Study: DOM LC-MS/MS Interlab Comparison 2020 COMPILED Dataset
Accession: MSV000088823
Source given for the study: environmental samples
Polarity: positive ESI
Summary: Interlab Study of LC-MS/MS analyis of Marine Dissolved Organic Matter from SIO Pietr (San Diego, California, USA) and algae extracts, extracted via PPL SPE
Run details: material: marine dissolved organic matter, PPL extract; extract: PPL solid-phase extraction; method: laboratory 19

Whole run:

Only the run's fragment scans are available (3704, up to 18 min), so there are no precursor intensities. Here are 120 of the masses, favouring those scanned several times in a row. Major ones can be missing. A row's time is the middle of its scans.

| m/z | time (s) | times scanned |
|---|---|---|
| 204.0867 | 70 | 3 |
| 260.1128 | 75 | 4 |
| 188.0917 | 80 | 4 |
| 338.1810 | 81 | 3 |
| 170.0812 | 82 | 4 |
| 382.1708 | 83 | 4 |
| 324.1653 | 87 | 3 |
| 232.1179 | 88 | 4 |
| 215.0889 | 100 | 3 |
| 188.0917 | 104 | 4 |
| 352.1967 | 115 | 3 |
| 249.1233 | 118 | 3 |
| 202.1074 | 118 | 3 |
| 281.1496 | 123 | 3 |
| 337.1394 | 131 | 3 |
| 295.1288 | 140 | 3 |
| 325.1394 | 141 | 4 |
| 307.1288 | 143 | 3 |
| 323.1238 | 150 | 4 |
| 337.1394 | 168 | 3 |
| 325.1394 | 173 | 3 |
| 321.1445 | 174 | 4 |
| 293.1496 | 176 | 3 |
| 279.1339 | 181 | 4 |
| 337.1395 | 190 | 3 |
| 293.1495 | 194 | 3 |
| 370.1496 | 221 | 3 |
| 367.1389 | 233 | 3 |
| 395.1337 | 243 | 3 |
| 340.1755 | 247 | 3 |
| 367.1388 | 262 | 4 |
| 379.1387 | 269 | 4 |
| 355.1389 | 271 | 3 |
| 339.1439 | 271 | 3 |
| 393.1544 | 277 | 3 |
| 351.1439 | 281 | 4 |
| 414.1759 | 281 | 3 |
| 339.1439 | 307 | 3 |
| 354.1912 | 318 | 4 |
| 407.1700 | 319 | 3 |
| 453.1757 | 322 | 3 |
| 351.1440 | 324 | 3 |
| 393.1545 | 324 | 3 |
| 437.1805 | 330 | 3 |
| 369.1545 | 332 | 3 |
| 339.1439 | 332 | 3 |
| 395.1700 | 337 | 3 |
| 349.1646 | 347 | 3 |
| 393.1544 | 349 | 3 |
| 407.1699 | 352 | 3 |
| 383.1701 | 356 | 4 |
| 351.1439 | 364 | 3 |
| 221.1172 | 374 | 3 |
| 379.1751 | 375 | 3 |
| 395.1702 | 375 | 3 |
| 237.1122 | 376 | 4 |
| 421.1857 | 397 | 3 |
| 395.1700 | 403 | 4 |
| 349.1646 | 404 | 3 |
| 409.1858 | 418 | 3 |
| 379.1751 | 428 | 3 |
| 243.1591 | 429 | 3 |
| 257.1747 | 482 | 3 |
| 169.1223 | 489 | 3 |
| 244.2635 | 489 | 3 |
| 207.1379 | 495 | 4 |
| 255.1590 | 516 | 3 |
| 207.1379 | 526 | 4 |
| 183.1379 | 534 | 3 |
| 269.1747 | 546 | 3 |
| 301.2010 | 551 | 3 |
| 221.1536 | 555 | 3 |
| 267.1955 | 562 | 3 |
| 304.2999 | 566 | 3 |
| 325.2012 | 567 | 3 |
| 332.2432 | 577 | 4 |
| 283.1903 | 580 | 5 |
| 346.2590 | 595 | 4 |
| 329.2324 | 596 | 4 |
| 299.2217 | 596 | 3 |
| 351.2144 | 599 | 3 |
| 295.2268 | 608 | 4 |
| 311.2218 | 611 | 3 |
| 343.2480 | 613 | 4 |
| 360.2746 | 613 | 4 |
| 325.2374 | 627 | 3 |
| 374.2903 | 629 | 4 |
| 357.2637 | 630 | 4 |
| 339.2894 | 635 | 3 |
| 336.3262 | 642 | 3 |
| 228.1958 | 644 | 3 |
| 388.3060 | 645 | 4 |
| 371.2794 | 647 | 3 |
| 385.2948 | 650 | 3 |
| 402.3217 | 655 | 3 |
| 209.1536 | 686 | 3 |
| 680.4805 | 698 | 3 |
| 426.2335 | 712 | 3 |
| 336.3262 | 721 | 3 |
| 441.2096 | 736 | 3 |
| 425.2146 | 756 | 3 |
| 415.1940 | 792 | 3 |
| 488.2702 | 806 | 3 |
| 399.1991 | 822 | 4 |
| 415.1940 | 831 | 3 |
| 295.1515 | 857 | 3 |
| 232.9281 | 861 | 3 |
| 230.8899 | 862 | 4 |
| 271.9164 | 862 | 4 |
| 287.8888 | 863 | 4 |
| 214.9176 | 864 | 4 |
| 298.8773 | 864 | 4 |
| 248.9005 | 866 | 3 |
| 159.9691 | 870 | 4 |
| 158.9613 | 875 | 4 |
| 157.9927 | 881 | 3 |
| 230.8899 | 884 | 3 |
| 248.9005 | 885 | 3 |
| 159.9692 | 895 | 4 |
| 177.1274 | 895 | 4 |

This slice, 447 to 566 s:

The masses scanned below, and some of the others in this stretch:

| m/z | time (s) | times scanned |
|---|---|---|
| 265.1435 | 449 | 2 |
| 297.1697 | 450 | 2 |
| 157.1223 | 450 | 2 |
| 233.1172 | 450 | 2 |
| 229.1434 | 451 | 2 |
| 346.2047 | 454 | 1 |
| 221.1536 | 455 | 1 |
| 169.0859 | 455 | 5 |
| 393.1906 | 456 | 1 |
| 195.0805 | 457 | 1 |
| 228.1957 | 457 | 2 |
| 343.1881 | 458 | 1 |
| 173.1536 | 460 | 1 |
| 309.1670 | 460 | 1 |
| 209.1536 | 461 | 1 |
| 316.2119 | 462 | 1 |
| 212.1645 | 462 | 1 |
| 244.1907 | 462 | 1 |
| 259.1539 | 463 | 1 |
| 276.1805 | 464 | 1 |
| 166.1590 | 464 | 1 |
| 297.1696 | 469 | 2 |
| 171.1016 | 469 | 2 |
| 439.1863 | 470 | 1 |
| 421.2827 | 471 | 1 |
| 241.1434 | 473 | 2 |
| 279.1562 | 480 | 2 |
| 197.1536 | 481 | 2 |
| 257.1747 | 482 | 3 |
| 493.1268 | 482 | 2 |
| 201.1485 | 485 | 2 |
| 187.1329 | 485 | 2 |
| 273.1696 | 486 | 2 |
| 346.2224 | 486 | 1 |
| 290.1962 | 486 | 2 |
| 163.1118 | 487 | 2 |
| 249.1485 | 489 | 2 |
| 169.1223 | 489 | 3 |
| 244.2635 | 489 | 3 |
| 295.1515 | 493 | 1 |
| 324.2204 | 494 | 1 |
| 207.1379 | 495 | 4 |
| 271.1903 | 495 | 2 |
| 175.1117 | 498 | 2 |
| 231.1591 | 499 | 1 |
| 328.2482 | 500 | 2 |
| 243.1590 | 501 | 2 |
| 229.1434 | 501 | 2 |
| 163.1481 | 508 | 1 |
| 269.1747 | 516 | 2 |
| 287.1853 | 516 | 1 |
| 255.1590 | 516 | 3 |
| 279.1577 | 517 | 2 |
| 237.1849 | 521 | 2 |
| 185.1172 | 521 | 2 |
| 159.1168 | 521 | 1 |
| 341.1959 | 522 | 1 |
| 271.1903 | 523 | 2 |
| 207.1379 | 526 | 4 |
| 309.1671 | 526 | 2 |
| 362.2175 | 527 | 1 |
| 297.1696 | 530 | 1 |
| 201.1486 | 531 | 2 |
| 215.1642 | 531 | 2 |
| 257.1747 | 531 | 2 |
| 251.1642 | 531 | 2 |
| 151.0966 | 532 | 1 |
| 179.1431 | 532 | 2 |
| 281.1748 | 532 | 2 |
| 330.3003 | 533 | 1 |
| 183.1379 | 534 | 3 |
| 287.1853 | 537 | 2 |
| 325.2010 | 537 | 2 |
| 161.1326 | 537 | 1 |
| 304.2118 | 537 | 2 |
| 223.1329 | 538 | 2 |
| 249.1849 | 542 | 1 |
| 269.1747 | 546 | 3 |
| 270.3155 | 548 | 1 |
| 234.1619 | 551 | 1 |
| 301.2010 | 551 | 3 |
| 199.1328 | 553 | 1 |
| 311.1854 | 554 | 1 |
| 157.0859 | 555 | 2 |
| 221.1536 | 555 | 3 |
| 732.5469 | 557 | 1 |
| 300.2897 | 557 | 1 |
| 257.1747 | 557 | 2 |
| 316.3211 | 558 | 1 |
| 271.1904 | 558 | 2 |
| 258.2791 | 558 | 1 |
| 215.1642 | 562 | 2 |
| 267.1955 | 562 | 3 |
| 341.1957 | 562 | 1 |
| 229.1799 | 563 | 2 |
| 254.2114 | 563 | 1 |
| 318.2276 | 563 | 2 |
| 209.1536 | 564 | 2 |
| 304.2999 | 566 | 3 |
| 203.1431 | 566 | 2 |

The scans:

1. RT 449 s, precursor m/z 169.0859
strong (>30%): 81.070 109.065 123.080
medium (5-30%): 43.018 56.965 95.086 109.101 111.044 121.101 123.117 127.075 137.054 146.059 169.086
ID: C9H13O3+; most likely C9H12O3 as [M+H]+. No structure assigned.
Peaks: 169.086 = C9H13O3+ precursor | 127.075 = C7H11O2+ (loss of C2H2O) | 111.044 = C6H7O2+ (loss of C3H6O) | 109.065 = C7H9O+ (loss of C2H4O2) | 95.086 = C7H11+ (loss of C2H2O3) | 81.070 = C6H9+ (loss of C3H4O3) | 43.018 = C2H3O+ (loss of C7H10O2)
Candidates for C9H12O3 [M+H]+, with the chance of each: 3-methyl-2-(3-oxobutyl)-2H-furan-5-one, CC(=O)CCC1OC(=O)C=C1C, p=27% | 3,5-dimethyl-5-(2-oxopropyl)furan-2-one, CC(=O)CC1(C)C=C(C)C(=O)O1, p=14% | CC(=O)CCC1=C(C)COC1=O (in silico), p=5% | not listed, p=54%

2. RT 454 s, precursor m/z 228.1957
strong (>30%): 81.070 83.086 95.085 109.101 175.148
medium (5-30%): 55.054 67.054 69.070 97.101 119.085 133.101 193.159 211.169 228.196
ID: Composition C13H26NO2+; not identified further. Likely class: Fatty Acyls.
Peaks: 228.196 = C13H26NO2+ precursor | 211.169 = C13H23O2+ (loss of NH3) | 193.159 = C13H21O+ (loss of H2O + NH3) | 175.148 = C13H19+ (loss of 2 H2O + NH3) | 133.101 = C10H13+ | 119.085 = C9H11+ | 109.101 = C8H13+ (loss of C5H13NO2) | 97.101 = C7H13+ (loss of C6H13NO2) | 95.085 = C7H11+ (loss of C6H15NO2) | 83.086 = C6H11+ (loss of C7H15NO2) | 81.070 = C6H9+ (loss of C7H17NO2) | 69.070 = C5H9+ (loss of C8H17NO2) | 67.054 = C5H7+ (loss of C8H19NO2) | 55.054 = C4H7+ (loss of C9H19NO2)

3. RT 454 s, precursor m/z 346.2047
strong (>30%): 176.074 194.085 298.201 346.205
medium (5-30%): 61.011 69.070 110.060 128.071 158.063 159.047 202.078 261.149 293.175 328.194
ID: Best ion formula, uncertain: C17H32NO4S+.
Peaks: 346.205 = C17H32NO4S+ precursor | 328.194 = C17H30NO3S+ (loss of H2O) | 298.201 = C16H28NO4+ (loss of CH4S) | 194.085 = C7H16NO3S+ (loss of C10H16O) | 176.074 = C7H14NO2S+ (loss of C10H18O2) | 159.047 = C7H11O2S+ (loss of C10H21NO2) | 158.063 = C7H12NOS+ (loss of C10H20O3) | 128.071 = C6H10NO2+ | 110.060 = C6H8NO+ | 69.070 = C5H9+ | 61.011 = C2H5S+

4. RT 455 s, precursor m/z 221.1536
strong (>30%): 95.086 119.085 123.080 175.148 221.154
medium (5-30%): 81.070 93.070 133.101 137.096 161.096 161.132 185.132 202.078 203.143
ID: Composition C14H21O2+; not identified further.
Peaks: 221.154 = C14H21O2+ precursor | 203.143 = C14H19O+ (loss of H2O) | 185.132 = C14H17+ (loss of 2 H2O) | 175.148 = C13H19+ (loss of CH2O2) | 161.132 = C12H17+ (loss of C2H4O2) | 161.096 = C11H13O+ (loss of C3H8O) | 137.096 = C9H13O+ (loss of C5H8O) | 133.101 = C10H13+ (loss of C4H8O2) | 119.085 = C9H11+ (loss of C5H10O2) | 95.086 = C7H11+ (loss of C7H10O2) | 93.070 = C7H9+ (loss of C7H12O2) | 81.070 = C6H9+ (loss of C8H12O2)

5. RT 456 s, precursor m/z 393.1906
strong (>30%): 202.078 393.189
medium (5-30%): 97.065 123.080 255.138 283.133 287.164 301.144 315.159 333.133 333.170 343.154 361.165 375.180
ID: Composition C21H29O7+; not identified further.
Peaks: 393.189 = C21H29O7+ precursor | 375.180 = C21H27O6+ (loss of H2O) | 361.165 = C20H25O6+ (loss of CH4O) | 343.154 = C20H23O5+ | 333.170 = C19H25O5+ (loss of C2H4O2) | 333.133 = C18H21O6+ (loss of C3H8O) | 315.159 = C19H23O4+ (loss of C2H6O3) | 301.144 = C18H21O4+ (loss of C3H8O3) | 287.164 = C18H23O3+ (loss of C3H6O4) | 283.133 = C18H19O3+ | 255.138 = C17H19O2+ (loss of C4H10O5) | 97.065 = C6H9O+

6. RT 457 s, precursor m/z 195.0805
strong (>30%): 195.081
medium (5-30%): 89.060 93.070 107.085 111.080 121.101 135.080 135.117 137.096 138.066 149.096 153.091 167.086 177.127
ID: Losses from the precursor: CO to 167.086. Fragments with one fitting formula: 89.060 C4H9O2+.

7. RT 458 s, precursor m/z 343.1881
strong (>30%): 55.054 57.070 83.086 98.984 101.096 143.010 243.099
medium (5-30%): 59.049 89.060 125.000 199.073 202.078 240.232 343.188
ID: C14H32O7P+; most likely C14H31O7P as [M+H]+. No structure assigned. Likely class: Organic phosphoric acids and derivatives.
Peaks: 343.188 = C14H32O7P+ precursor | 243.099 = C8H20O6P+ (loss of C6H12O) | 199.073 = C6H16O5P+ (loss of C8H16O2) | 143.010 = C2H8O5P+ | 125.000 = C2H6O4P+ | 101.096 = C6H13O+ | 98.984 = H4O4P+ | 89.060 = C4H9O2+ | 83.086 = C6H11+ | 59.049 = C3H7O+ | 57.070 = C4H9+ | 55.054 = C4H7+

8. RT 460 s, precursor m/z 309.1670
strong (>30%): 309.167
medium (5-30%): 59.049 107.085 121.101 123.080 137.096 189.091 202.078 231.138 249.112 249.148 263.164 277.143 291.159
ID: Composition C15H26NaO5+; not identified further. Another ion of the same compound would help confirm this.
Peaks: 309.167 = C15H26NaO5+ precursor | 249.148 = C15H21O3+ | 231.138 = C15H19O2+ | 189.091 = C12H13O2+ | 137.096 = C9H13O+ (loss of C6H13NaO4) | 107.085 = C8H11+ | 59.049 = C3H7O+

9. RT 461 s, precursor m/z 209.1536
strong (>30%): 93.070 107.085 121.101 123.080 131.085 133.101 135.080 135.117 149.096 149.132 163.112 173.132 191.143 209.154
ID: Composition C13H21O2+; not identified further.
Peaks: 209.154 = C13H21O2+ precursor | 191.143 = C13H19O+ (loss of H2O) | 173.132 = C13H17+ (loss of 2 H2O) | 163.112 = C11H15O+ (loss of C2H6O) | 149.132 = C11H17+ (loss of C2H4O2) | 149.096 = C10H13O+ (loss of C3H8O) | 135.117 = C10H15+ (loss of C3H6O2) | 135.080 = C9H11O+ (loss of C4H10O) | 133.101 = C10H13+ (loss of C3H8O2) | 131.085 = C10H11+ | 107.085 = C8H11+ (loss of C5H10O2) | 93.070 = C7H9+ (loss of C6H12O2)

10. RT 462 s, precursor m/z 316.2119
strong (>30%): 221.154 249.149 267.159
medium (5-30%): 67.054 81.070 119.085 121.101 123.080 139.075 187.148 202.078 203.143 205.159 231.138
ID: Composition C16H30NO5+; not identified further.
Peaks: 267.159 = C15H23O4+ | 249.149 = C15H21O3+ | 231.138 = C15H19O2+ | 221.154 = C14H21O2+ | 205.159 = C14H21O+ | 203.143 = C14H19O+ | 187.148 = C14H19+ | 139.075 = C8H11O2+ (loss of C8H19NO3) | 119.085 = C9H11+ | 81.070 = C6H9+ | 67.054 = C5H7+

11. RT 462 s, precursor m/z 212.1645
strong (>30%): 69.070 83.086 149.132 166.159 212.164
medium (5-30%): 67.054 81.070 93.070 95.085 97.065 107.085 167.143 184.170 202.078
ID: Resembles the [M+H-H2O]+ spectrum of Dodecanedioic acid (O=C(O)CCCCCCCCCCC(=O)O, m/z 213.1485); the precursor differs by +HN -O. Ion formula C12H22NO2+. The scaffold is a hypothesis.
Peaks: 212.164 = C12H22NO2+ precursor | 167.143 = C11H19O+ (loss of CH3NO) | 166.159 = C11H20N+ (loss of CH2O2) | 149.132 = C11H17+ (loss of CH5NO2) | 107.085 = C8H11+ (loss of C4H11NO2) | 97.065 = C6H9O+ (loss of C6H13NO) | 95.085 = C7H11+ (loss of C5H11NO2) | 93.070 = C7H9+ (loss of C5H13NO2) | 83.086 = C6H11+ (loss of C6H11NO2) | 81.070 = C6H9+ (loss of C6H13NO2) | 69.070 = C5H9+ (loss of C7H13NO2) | 67.054 = C5H7+ (loss of C7H15NO2)

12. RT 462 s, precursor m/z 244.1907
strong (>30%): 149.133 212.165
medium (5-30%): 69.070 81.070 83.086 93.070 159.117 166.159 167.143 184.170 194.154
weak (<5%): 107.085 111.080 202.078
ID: C13H26NO3+; most likely C13H25NO3 as [M+H]+. No structure assigned. Likely class: Fatty Acyls.
Peaks: 212.165 = C12H22NO2+ (loss of CH4O) | 194.154 = C12H20NO+ | 184.170 = C11H22NO+ (loss of C2H4O2) | 167.143 = C11H19O+ (loss of C2H7NO2) | 166.159 = C11H20N+ (loss of C2H6O3) | 159.117 = C12H15+ | 149.133 = C11H17+ | 111.080 = C7H11O+ (loss of C6H15NO2) | 107.085 = C8H11+ | 93.070 = C7H9+ | 83.086 = C6H11+ (loss of C7H15NO3) | 81.070 = C6H9+ (loss of C7H17NO3) | 69.070 = C5H9+ (loss of C8H17NO3)

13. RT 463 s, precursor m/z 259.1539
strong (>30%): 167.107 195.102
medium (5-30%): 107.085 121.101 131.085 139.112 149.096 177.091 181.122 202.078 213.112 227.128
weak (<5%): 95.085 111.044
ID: [M+H]+ of C13H22O5; a weak lead is dimethyl 4-oxoundecanedioate, COC(=O)CCCCCCC(=O)CCC(=O)OC or something close to it.
Peaks: 227.128 = C12H19O4+ (loss of CH4O) | 213.112 = C11H17O4+ (loss of C2H6O) | 195.102 = C11H15O3+ | 181.122 = C11H17O2+ (loss of C2H6O3) | 177.091 = C11H13O2+ | 167.107 = C10H15O2+ (loss of C3H8O3) | 149.096 = C10H13O+ | 139.112 = C9H15O+ (loss of C4H8O4) | 131.085 = C10H11+ | 111.044 = C6H7O2+ (loss of C7H16O3) | 107.085 = C8H11+ (loss of C5H12O5) | 95.085 = C7H11+ (loss of C6H12O5)

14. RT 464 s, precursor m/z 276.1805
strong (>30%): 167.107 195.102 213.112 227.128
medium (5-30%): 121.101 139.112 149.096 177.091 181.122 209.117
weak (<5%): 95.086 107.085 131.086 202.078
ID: Comes out with scan 13, and the two masses fit one molecule, C13H22O5, as [M+H]+ there and [M+NH4]+ here. That would make the ion C13H26NO5+.
Peaks: 227.128 = C12H19O4+ | 213.112 = C11H17O4+ | 209.117 = C12H17O3+ | 195.102 = C11H15O3+ | 181.122 = C11H17O2+ | 177.091 = C11H13O2+ | 167.107 = C10H15O2+ | 149.096 = C10H13O+ | 139.112 = C9H15O+ (loss of C4H11NO4) | 131.086 = C10H11+ | 95.086 = C7H11+ (loss of C6H15NO5)

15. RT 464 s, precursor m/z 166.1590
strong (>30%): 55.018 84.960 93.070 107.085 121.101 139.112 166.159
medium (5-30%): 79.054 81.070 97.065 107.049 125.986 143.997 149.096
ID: Best ion formula, uncertain: C11H20N+. May be an in-source fragment. Much of the strong signal is not assigned to this ion.

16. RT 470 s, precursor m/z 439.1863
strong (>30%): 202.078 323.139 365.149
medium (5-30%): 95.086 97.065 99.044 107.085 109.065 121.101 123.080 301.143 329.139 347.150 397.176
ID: Losses from the precursor: C2H2O to 397.176. Candidate ion formulas, none certain: C24H27N2O6+, score 0.83. The first would be C24H26N2O6 as [M+H]+. Assuming C24H27N2O6+: assigned ions: 397.176 C22H25N2O5+, 365.149 C21H21N2O4+, 347.150 C19H23O6+, 329.139 C19H21O5+, 323.139 C19H19N2O3+, 301.143 C18H21O4+, 109.065 C7H9O+, 107.085 C8H11+, 99.044 C5H7O2+, 97.065 C6H9O+, 95.086 C7H11+.

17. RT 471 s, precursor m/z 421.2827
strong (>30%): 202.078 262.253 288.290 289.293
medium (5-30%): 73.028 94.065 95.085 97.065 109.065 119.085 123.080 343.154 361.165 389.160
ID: Fragments with one fitting formula: 119.085 C9H11+, 109.065 C7H9O+, 97.065 C6H9O+, 95.085 C7H11+, 94.065 C6H8N+, 73.028 C3H5O2+.

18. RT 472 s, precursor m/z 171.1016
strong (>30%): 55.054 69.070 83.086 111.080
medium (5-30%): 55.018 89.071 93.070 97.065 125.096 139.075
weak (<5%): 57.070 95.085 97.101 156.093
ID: Level 3: related to the [M+H-H2O]+ ion of Suberic acid, O=C(O)CCCCCCC(=O)O, with +CH2 (+14.0157 Da). That gives C9H15O3+. Probably one more CH2 (methylated form or homolog); the site is not known. The scaffold is a hypothesis.
Peaks: 139.075 = C8H11O2+ (loss of CH4O) | 125.096 = C8H13O+ (loss of CH2O2) | 111.080 = C7H11O+ (loss of C2H4O2) | 97.101 = C7H13+ (loss of C2H2O3) | 97.065 = C6H9O+ (loss of C3H6O2) | 95.085 = C7H11+ (loss of C2H4O3) | 93.070 = C7H9+ (loss of C2H6O3) | 83.086 = C6H11+ (loss of C3H4O3) | 69.070 = C5H9+ (loss of C4H6O3) | 55.054 = C4H7+ (loss of C5H8O3) | 55.018 = C3H3O+ (loss of C6H12O2)

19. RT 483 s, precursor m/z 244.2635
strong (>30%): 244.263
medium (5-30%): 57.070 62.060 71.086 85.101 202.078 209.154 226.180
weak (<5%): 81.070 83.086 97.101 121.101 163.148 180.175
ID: C15H34NO+; most likely C15H33NO as [M+H]+. No structure assigned.
Peaks: 244.263 = C15H34NO+ precursor | 97.101 = C7H13+ | 85.101 = C6H13+ (loss of C9H21NO) | 83.086 = C6H11+ | 81.070 = C6H9+ | 71.086 = C5H11+ (loss of C10H23NO) | 62.060 = C2H8NO+ (loss of C13H26) | 57.070 = C4H9+ (loss of C11H25NO)
Candidates for C15H33NO [M+H]+, with the chance of each: 2-(tridecan-2-ylamino)ethanol, CCCCCCCCCCCC(C)NCCO, p=15% | not listed, p=85%

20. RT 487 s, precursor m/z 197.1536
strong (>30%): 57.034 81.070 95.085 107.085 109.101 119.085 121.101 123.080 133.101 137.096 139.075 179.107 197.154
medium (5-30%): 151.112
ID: Composition C12H21O2+; not identified further.
Peaks: 197.154 = C12H21O2+ precursor | 151.112 = C10H15O+ (loss of C2H6O) | 139.075 = C8H11O2+ (loss of C4H10) | 137.096 = C9H13O+ (loss of C3H8O) | 133.101 = C10H13+ | 119.085 = C9H11+ | 109.101 = C8H13+ (loss of C4H8O2) | 107.085 = C8H11+ (loss of C4H10O2) | 95.085 = C7H11+ (loss of C5H10O2) | 81.070 = C6H9+ (loss of C6H12O2) | 57.034 = C3H5O+ (loss of C9H16O)

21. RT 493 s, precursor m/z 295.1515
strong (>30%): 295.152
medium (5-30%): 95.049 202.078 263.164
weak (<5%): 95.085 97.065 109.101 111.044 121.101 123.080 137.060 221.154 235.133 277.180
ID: C14H24NaO5+; most likely C14H24O5 as [M+Na]+. No structure assigned. Another ion of the same compound would help confirm this.
Peaks: 295.152 = C14H24NaO5+ precursor | 235.133 = C14H19O3+ | 221.154 = C14H21O2+ | 137.060 = C8H9O2+ | 111.044 = C6H7O2+ (loss of C8H17NaO3) | 109.101 = C8H13+ (loss of C6H11NaO5) | 97.065 = C6H9O+ (loss of C8H15NaO4) | 95.085 = C7H11+ | 95.049 = C6H7O+

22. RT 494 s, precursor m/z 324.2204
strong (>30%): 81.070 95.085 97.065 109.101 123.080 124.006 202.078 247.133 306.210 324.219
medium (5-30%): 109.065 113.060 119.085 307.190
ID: C15H34NO4S+; most likely C15H33NO4S as [M+H]+. No structure assigned. A better scan would help confirm this.
Peaks: 324.219 = C15H34NO4S+ precursor | 306.210 = C15H32NO3S+ (loss of H2O) | 124.006 = C2H6NO3S+ | 119.085 = C9H11+ | 113.060 = C6H9O2+ | 109.101 = C8H13+ | 109.065 = C7H9O+ | 97.065 = C6H9O+ | 95.085 = C7H11+ | 81.070 = C6H9+
Candidates for C15H33NO4S [M+H]+, with the chance of each: CCCCCCCCCCCCC(O)C(N)CS(=O)(=O)O (in silico), p=15% | not listed, p=85%

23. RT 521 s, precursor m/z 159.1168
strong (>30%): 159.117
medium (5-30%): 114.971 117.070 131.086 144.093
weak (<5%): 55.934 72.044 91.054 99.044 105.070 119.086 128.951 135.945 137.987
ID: Composition C12H15+; not identified further.
Peaks: 159.117 = C12H15+ precursor | 144.093 = C11H12+• | 131.086 = C10H11+ (loss of C2H4) | 119.086 = C9H11+ (loss of C3H4) | 117.070 = C9H9+ (loss of C3H6) | 105.070 = C8H9+ (loss of C4H6) | 91.054 = C7H7+ (loss of C5H8)
Candidates for C12H16O [M+H-H2O]+, with the chance of each: 4,6-dimethyl-1,2,3,4-tetrahydronaphthalen-1-ol, Cc1ccc2c(c1)C(C)CCC2O, p=9% | 1,6-dimethyl-3,4-dihydro-2H-naphthalen-1-ol, Cc1ccc2c(c1)CCCC2(C)O, p=9% | 4,5-dimethyl-1,2,3,4-tetrahydronaphthalen-1-ol, Cc1cccc2c1C(C)CCC2O, p=5% | 2,2,5-trimethyl-1,3-dihydroinden-1-ol, Cc1ccc2c(c1)CC(C)(C)C2O, p=3% | not listed, p=74%

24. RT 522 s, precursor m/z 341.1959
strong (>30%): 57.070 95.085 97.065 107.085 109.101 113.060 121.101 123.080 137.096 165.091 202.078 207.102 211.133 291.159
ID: Composition C18H29O6+; not identified further.
Peaks: 291.159 = C17H23O4+ | 211.133 = C12H19O3+ (loss of C6H10O3) | 207.102 = C12H15O3+ (loss of C6H14O3) | 165.091 = C10H13O2+ (loss of C8H16O4) | 137.096 = C9H13O+ | 113.060 = C6H9O2+ | 109.101 = C8H13+ | 107.085 = C8H11+ | 97.065 = C6H9O+ | 95.085 = C7H11+ | 57.070 = C4H9+

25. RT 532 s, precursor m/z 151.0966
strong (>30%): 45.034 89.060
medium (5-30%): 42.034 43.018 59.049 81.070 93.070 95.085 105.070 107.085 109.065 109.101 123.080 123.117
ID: C6H15O4+; most likely C6H14O4 as [M+H]+. No structure assigned.
Peaks: 89.060 = C4H9O2+ (loss of C2H6O2) | 59.049 = C3H7O+ (loss of C3H8O3) | 45.034 = C2H5O+ (loss of C4H10O3) | 43.018 = C2H3O+
Candidates for C6H14O4 [M+H]+, with the chance of each: Triethylene glycol, OCCOCCOCCO, p=15% | not listed, p=85%

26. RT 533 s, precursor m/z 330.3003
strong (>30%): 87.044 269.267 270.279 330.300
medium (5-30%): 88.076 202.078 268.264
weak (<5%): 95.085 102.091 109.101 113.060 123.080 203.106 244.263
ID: Best ion formula, uncertain: C19H40NO3+.
Peaks: 330.300 = C19H40NO3+ precursor | 270.279 = C17H36NO+ (loss of C2H4O2) | 268.264 = C17H34NO+ (loss of C2H6O2) | 244.263 = C15H34NO+ (loss of C4H6O2) | 113.060 = C6H9O2+ | 109.101 = C8H13+ | 102.091 = C5H12NO+ | 95.085 = C7H11+ | 88.076 = C4H10NO+ | 87.044 = C4H7O2+
Candidates for C19H40NO3 [M]+, with the chance of each: CCCCCCCCCCCC[N+](C)(CCO)CCOC(C)=O (in silico), p=10% | not listed, p=90%

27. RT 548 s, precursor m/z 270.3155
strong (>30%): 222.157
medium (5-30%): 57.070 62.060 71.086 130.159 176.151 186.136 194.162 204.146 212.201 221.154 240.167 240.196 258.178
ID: Fragments with one fitting formula: 130.159 C8H20N+, 71.086 C5H11+, 62.060 C2H8NO+, 57.070 C4H9+.

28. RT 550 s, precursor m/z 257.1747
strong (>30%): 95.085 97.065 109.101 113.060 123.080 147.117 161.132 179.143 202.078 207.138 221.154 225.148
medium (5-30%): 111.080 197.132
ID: C14H25O4+; most likely C14H24O4 as [M+H]+. No structure assigned.
Peaks: 225.148 = C13H21O3+ (loss of CH4O) | 221.154 = C14H21O2+ (loss of 2 H2O) | 207.138 = C13H19O2+ | 179.143 = C12H19O+ (loss of C2H6O3) | 161.132 = C12H17+ | 147.117 = C11H15+ | 113.060 = C6H9O2+ (loss of C8H16O2) | 111.080 = C7H11O+ (loss of C7H14O3) | 109.101 = C8H13+ (loss of C6H12O4) | 97.065 = C6H9O+ (loss of C8H16O3) | 95.085 = C7H11+ (loss of C7H14O4)

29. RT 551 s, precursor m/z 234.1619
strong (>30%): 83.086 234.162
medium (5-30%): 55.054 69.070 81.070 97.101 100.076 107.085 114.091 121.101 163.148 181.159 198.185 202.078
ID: [M+H]+ of C12H24ClNO; a weak lead is 12-chlorododecanamide, NC(=O)CCCCCCCCCCCCl or something close to it. A better scan would help confirm this.
Peaks: 234.162 = C12H25ClNO+ precursor | 198.185 = C12H24NO+ (loss of HCl) | 114.091 = C6H12NO+ (loss of C6H13Cl) | 107.085 = C8H11+ | 100.076 = C5H10NO+ (loss of C7H15Cl) | 97.101 = C7H13+ (loss of C5H12ClNO) | 83.086 = C6H11+ (loss of C6H14ClNO) | 81.070 = C6H9+ | 69.070 = C5H9+ (loss of C7H16ClNO) | 55.054 = C4H7+ (loss of C8H18ClNO)

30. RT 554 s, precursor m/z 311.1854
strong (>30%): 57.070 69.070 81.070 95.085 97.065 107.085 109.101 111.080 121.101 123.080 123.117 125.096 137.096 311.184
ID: C17H27O5+; most likely C17H26O5 as [M+H]+. No structure assigned. A better scan would help confirm this.
Peaks: 311.184 = C17H27O5+ precursor | 137.096 = C9H13O+ (loss of C8H14O4) | 125.096 = C8H13O+ (loss of C9H14O4) | 123.117 = C9H15+ (loss of C8H12O5) | 111.080 = C7H11O+ | 109.101 = C8H13+ | 107.085 = C8H11+ | 97.065 = C6H9O+ | 95.085 = C7H11+ | 81.070 = C6H9+ | 69.070 = C5H9+ | 57.070 = C4H9+

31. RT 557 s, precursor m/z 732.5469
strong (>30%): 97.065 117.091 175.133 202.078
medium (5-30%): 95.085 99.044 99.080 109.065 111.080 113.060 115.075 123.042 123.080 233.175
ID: [M+NH4]+ of C36H74O13; best candidate, uncertain: PPG (12), CC(O)COC(C)COC(C)COC(C)COC(C)COC(C)COC(C)COC(C)COC(C)COC(C)COC(C)COC(C)CO. A better scan would help confirm this.
Peaks: 233.175 = C12H25O4+ | 175.133 = C9H19O3+ | 117.091 = C6H13O2+ | 115.075 = C6H11O2+ | 113.060 = C6H9O2+ | 111.080 = C7H11O+ | 109.065 = C7H9O+ | 99.080 = C6H11O+ | 99.044 = C5H7O2+ | 97.065 = C6H9O+ | 95.085 = C7H11+
Candidates for C36H74O13 [M+NH4]+, with the chance of each: PPG (12), CC(O)COC(C)COC(C)COC(C)COC(C)COC(C)COC(C)COC(C)COC(C)COC(C)COC(C)COC(C)CO, p=70% | not listed, p=30%

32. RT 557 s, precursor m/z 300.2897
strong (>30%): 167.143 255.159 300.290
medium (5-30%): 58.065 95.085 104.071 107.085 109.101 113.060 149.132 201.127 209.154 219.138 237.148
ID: Best ion formula, uncertain: C18H38NO2+. Much of the strong signal is not assigned to this ion.

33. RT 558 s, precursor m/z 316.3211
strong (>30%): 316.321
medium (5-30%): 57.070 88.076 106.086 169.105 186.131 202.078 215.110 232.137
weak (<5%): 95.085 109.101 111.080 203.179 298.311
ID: Composition C19H42NO2+; not identified further.

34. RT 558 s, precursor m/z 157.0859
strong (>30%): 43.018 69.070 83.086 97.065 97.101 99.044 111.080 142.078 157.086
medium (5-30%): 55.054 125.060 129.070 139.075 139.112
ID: C8H13O3+; most likely C8H12O3 as [M+H]+. No structure assigned.
Peaks: 157.086 = C8H13O3+ precursor | 139.075 = C8H11O2+ (loss of H2O) | 125.060 = C7H9O2+ (loss of CH4O) | 111.080 = C7H11O+ (loss of CH2O2) | 99.044 = C5H7O2+ (loss of C3H6O) | 97.065 = C6H9O+ (loss of C2H4O2) | 83.086 = C6H11+ (loss of C2H2O3) | 69.070 = C5H9+ (loss of C3H4O3) | 55.054 = C4H7+ (loss of C4H6O3) | 43.018 = C2H3O+ (loss of C6H10O2)

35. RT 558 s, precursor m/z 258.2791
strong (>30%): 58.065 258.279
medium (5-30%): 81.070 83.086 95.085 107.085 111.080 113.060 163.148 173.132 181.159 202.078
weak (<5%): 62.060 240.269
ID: Best ion formula, uncertain: C16H36NO+.
Peaks: 258.279 = C16H36NO+ precursor | 240.269 = C16H34N+ (loss of H2O) | 95.085 = C7H11+ | 83.086 = C6H11+ | 81.070 = C6H9+ | 62.060 = C2H8NO+ (loss of C14H28) | 58.065 = C3H8N+

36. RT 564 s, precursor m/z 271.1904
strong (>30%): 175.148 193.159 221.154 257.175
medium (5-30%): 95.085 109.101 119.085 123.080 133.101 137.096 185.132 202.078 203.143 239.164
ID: A weak lead: FA 14:2;O2 methyl ester, C15H26O4, [M+H]+.
Peaks: 257.175 = C14H25O4+ (loss of CH2) | 239.164 = C14H23O3+ (loss of CH4O) | 221.154 = C14H21O2+ | 203.143 = C14H19O+ | 193.159 = C13H21O+ (loss of C2H6O3) | 185.132 = C14H17+ | 175.148 = C13H19+ | 137.096 = C9H13O+ (loss of C6H14O3) | 133.101 = C10H13+ | 119.085 = C9H11+ | 109.101 = C8H13+ (loss of C7H14O4) | 95.085 = C7H11+ (loss of C8H16O4)

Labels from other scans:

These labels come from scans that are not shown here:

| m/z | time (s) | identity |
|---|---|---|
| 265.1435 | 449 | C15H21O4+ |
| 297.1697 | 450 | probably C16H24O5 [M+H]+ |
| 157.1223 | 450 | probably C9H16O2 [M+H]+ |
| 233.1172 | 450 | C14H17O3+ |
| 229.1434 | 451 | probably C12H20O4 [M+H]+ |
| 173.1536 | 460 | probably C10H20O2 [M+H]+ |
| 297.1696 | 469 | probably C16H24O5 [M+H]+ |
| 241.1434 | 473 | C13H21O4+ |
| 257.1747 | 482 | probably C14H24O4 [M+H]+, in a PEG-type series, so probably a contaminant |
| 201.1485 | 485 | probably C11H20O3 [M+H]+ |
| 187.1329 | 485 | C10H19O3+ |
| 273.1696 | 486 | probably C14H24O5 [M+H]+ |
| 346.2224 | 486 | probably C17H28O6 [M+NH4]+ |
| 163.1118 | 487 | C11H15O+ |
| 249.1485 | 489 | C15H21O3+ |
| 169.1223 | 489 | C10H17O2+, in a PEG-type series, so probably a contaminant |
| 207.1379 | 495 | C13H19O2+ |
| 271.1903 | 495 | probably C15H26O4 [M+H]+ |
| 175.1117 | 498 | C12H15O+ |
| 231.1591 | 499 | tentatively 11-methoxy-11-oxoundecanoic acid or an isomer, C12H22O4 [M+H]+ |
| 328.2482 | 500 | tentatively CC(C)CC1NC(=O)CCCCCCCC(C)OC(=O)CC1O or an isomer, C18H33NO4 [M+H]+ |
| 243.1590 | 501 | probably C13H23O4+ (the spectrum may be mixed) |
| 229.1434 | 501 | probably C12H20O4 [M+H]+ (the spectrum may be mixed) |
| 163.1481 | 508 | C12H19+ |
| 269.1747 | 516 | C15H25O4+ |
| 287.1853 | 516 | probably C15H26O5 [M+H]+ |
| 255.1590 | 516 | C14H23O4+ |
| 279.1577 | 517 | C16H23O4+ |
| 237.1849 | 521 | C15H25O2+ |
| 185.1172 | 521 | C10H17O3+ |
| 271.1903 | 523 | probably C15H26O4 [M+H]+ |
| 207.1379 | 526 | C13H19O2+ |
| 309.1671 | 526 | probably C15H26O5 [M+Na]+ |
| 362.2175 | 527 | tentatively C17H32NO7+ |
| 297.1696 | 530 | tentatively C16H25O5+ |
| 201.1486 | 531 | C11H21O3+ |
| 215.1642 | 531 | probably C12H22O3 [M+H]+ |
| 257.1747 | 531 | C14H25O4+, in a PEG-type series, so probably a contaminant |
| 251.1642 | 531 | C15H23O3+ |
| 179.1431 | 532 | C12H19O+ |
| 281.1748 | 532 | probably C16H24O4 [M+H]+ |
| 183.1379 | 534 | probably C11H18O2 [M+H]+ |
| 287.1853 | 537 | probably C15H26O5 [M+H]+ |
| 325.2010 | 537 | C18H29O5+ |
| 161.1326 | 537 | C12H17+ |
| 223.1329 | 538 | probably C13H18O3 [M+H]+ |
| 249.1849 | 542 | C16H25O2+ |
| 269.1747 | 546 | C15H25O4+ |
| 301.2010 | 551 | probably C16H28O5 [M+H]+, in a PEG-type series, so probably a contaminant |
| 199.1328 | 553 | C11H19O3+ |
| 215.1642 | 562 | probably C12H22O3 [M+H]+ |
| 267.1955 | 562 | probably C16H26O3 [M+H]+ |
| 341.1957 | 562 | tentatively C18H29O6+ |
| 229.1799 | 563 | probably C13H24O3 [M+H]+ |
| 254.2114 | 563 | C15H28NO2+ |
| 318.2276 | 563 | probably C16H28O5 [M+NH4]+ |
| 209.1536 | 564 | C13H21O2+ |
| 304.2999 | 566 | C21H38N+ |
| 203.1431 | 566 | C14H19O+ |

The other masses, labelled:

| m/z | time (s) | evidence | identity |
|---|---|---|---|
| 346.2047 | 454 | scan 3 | tentatively C17H32NO4S+ |
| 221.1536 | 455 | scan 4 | C14H21O2+ |
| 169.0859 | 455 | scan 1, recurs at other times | probably C9H12O3 [M+H]+ (perhaps background, or a peak's tail) |
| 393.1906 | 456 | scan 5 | C21H29O7+ |
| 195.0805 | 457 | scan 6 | unlabelled |
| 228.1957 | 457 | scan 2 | C13H26NO2+ |
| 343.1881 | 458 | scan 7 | probably C14H31O7P [M+H]+ |
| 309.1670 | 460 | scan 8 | probably C15H26NaO5+ |
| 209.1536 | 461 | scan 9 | C13H21O2+ |
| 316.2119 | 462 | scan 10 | C16H30NO5+ |
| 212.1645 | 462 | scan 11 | C12H22NO2+ |
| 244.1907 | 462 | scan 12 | probably C13H25NO3 [M+H]+ |
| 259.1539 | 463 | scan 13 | tentatively dimethyl 4-oxoundecanedioate or an isomer, C13H22O5 [M+H]+ |
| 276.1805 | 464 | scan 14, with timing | probably [M+NH4]+ of the molecule that gives 259.1539 (tentatively dimethyl 4-oxoundecanedioate or an isomer) |
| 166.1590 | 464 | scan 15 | tentatively C11H20N+ (the spectrum may be mixed) |
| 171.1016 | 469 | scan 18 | C9H15O3+ |
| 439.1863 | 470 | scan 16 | unlabelled |
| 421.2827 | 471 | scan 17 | unlabelled |
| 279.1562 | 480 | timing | probably [M+Na]+ of the molecule that gives 257.1747 (C14H24O4), in a PEG-type series, so probably a contaminant |
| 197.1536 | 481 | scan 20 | C12H21O2+ |
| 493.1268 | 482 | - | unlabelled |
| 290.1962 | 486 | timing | probably [M+NH4]+ of the molecule that gives 273.1696 (C14H24O5) |
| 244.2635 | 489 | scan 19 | probably C15H33NO [M+H]+ |
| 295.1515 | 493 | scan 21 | probably C14H24O5 [M+Na]+ |
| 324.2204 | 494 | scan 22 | probably C15H33NO4S [M+H]+ |
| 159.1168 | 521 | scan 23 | C12H15+ |
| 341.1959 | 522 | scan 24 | C18H29O6+ |
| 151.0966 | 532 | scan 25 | probably C6H14O4 [M+H]+ |
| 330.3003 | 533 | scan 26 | tentatively C19H40NO3+ |
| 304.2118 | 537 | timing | probably [M+NH4]+ of the molecule that gives 287.1853 (C15H26O5) |
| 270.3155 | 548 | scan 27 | unlabelled |
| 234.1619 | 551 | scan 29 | tentatively 12-chlorododecanamide or an isomer, C12H24ClNO [M+H]+ |
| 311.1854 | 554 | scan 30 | probably C17H26O5 [M+H]+ |
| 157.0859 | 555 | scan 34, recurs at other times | probably C8H12O3 [M+H]+ (perhaps background, or a peak's tail) |
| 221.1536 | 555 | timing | probably [M+H-2H2O]+ of the molecule that gives 257.1747 (C14H24O4), in a PEG-type series, so probably a contaminant |
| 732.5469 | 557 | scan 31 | tentatively PPG (12), C36H74O13 [M+NH4]+, usually a lab contaminant |
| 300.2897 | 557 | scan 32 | tentatively C18H38NO2+ (the spectrum may be mixed) |
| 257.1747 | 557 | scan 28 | probably C14H24O4 [M+H]+, in a PEG-type series, so probably a contaminant |
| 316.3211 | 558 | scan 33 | probably C19H42NO2+ |
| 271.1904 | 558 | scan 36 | tentatively FA 14:2;O2 methyl ester, C15H26O4 [M+H]+ |
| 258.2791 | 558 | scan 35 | tentatively C16H36NO+ |

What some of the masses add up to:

- At 463 s, 2 masses probably come from one molecule, tentatively dimethyl 4-oxoundecanedioate or an isomer (C13H22O5): 259.1539 [M+H]+ and 276.1805 [M+NH4]+.
- At 482 s, 2 masses probably come from one molecule, C14H24O4, in a PEG-type series, so probably a contaminant: 257.1747 [M+H]+ and 279.1562 [M+Na]+.
- At 486 s, 2 masses probably come from one molecule, C14H24O5: 273.1696 [M+H]+ and 290.1962 [M+NH4]+.
- At 537 s, 2 masses probably come from one molecule, C15H26O5: 287.1853 [M+H]+ and 304.2118 [M+NH4]+.
- At 557 s, 2 masses probably come from one molecule, C14H24O4, in a PEG-type series, so probably a contaminant: 257.1747 [M+H]+ and 221.1536 [M+H-2H2O]+.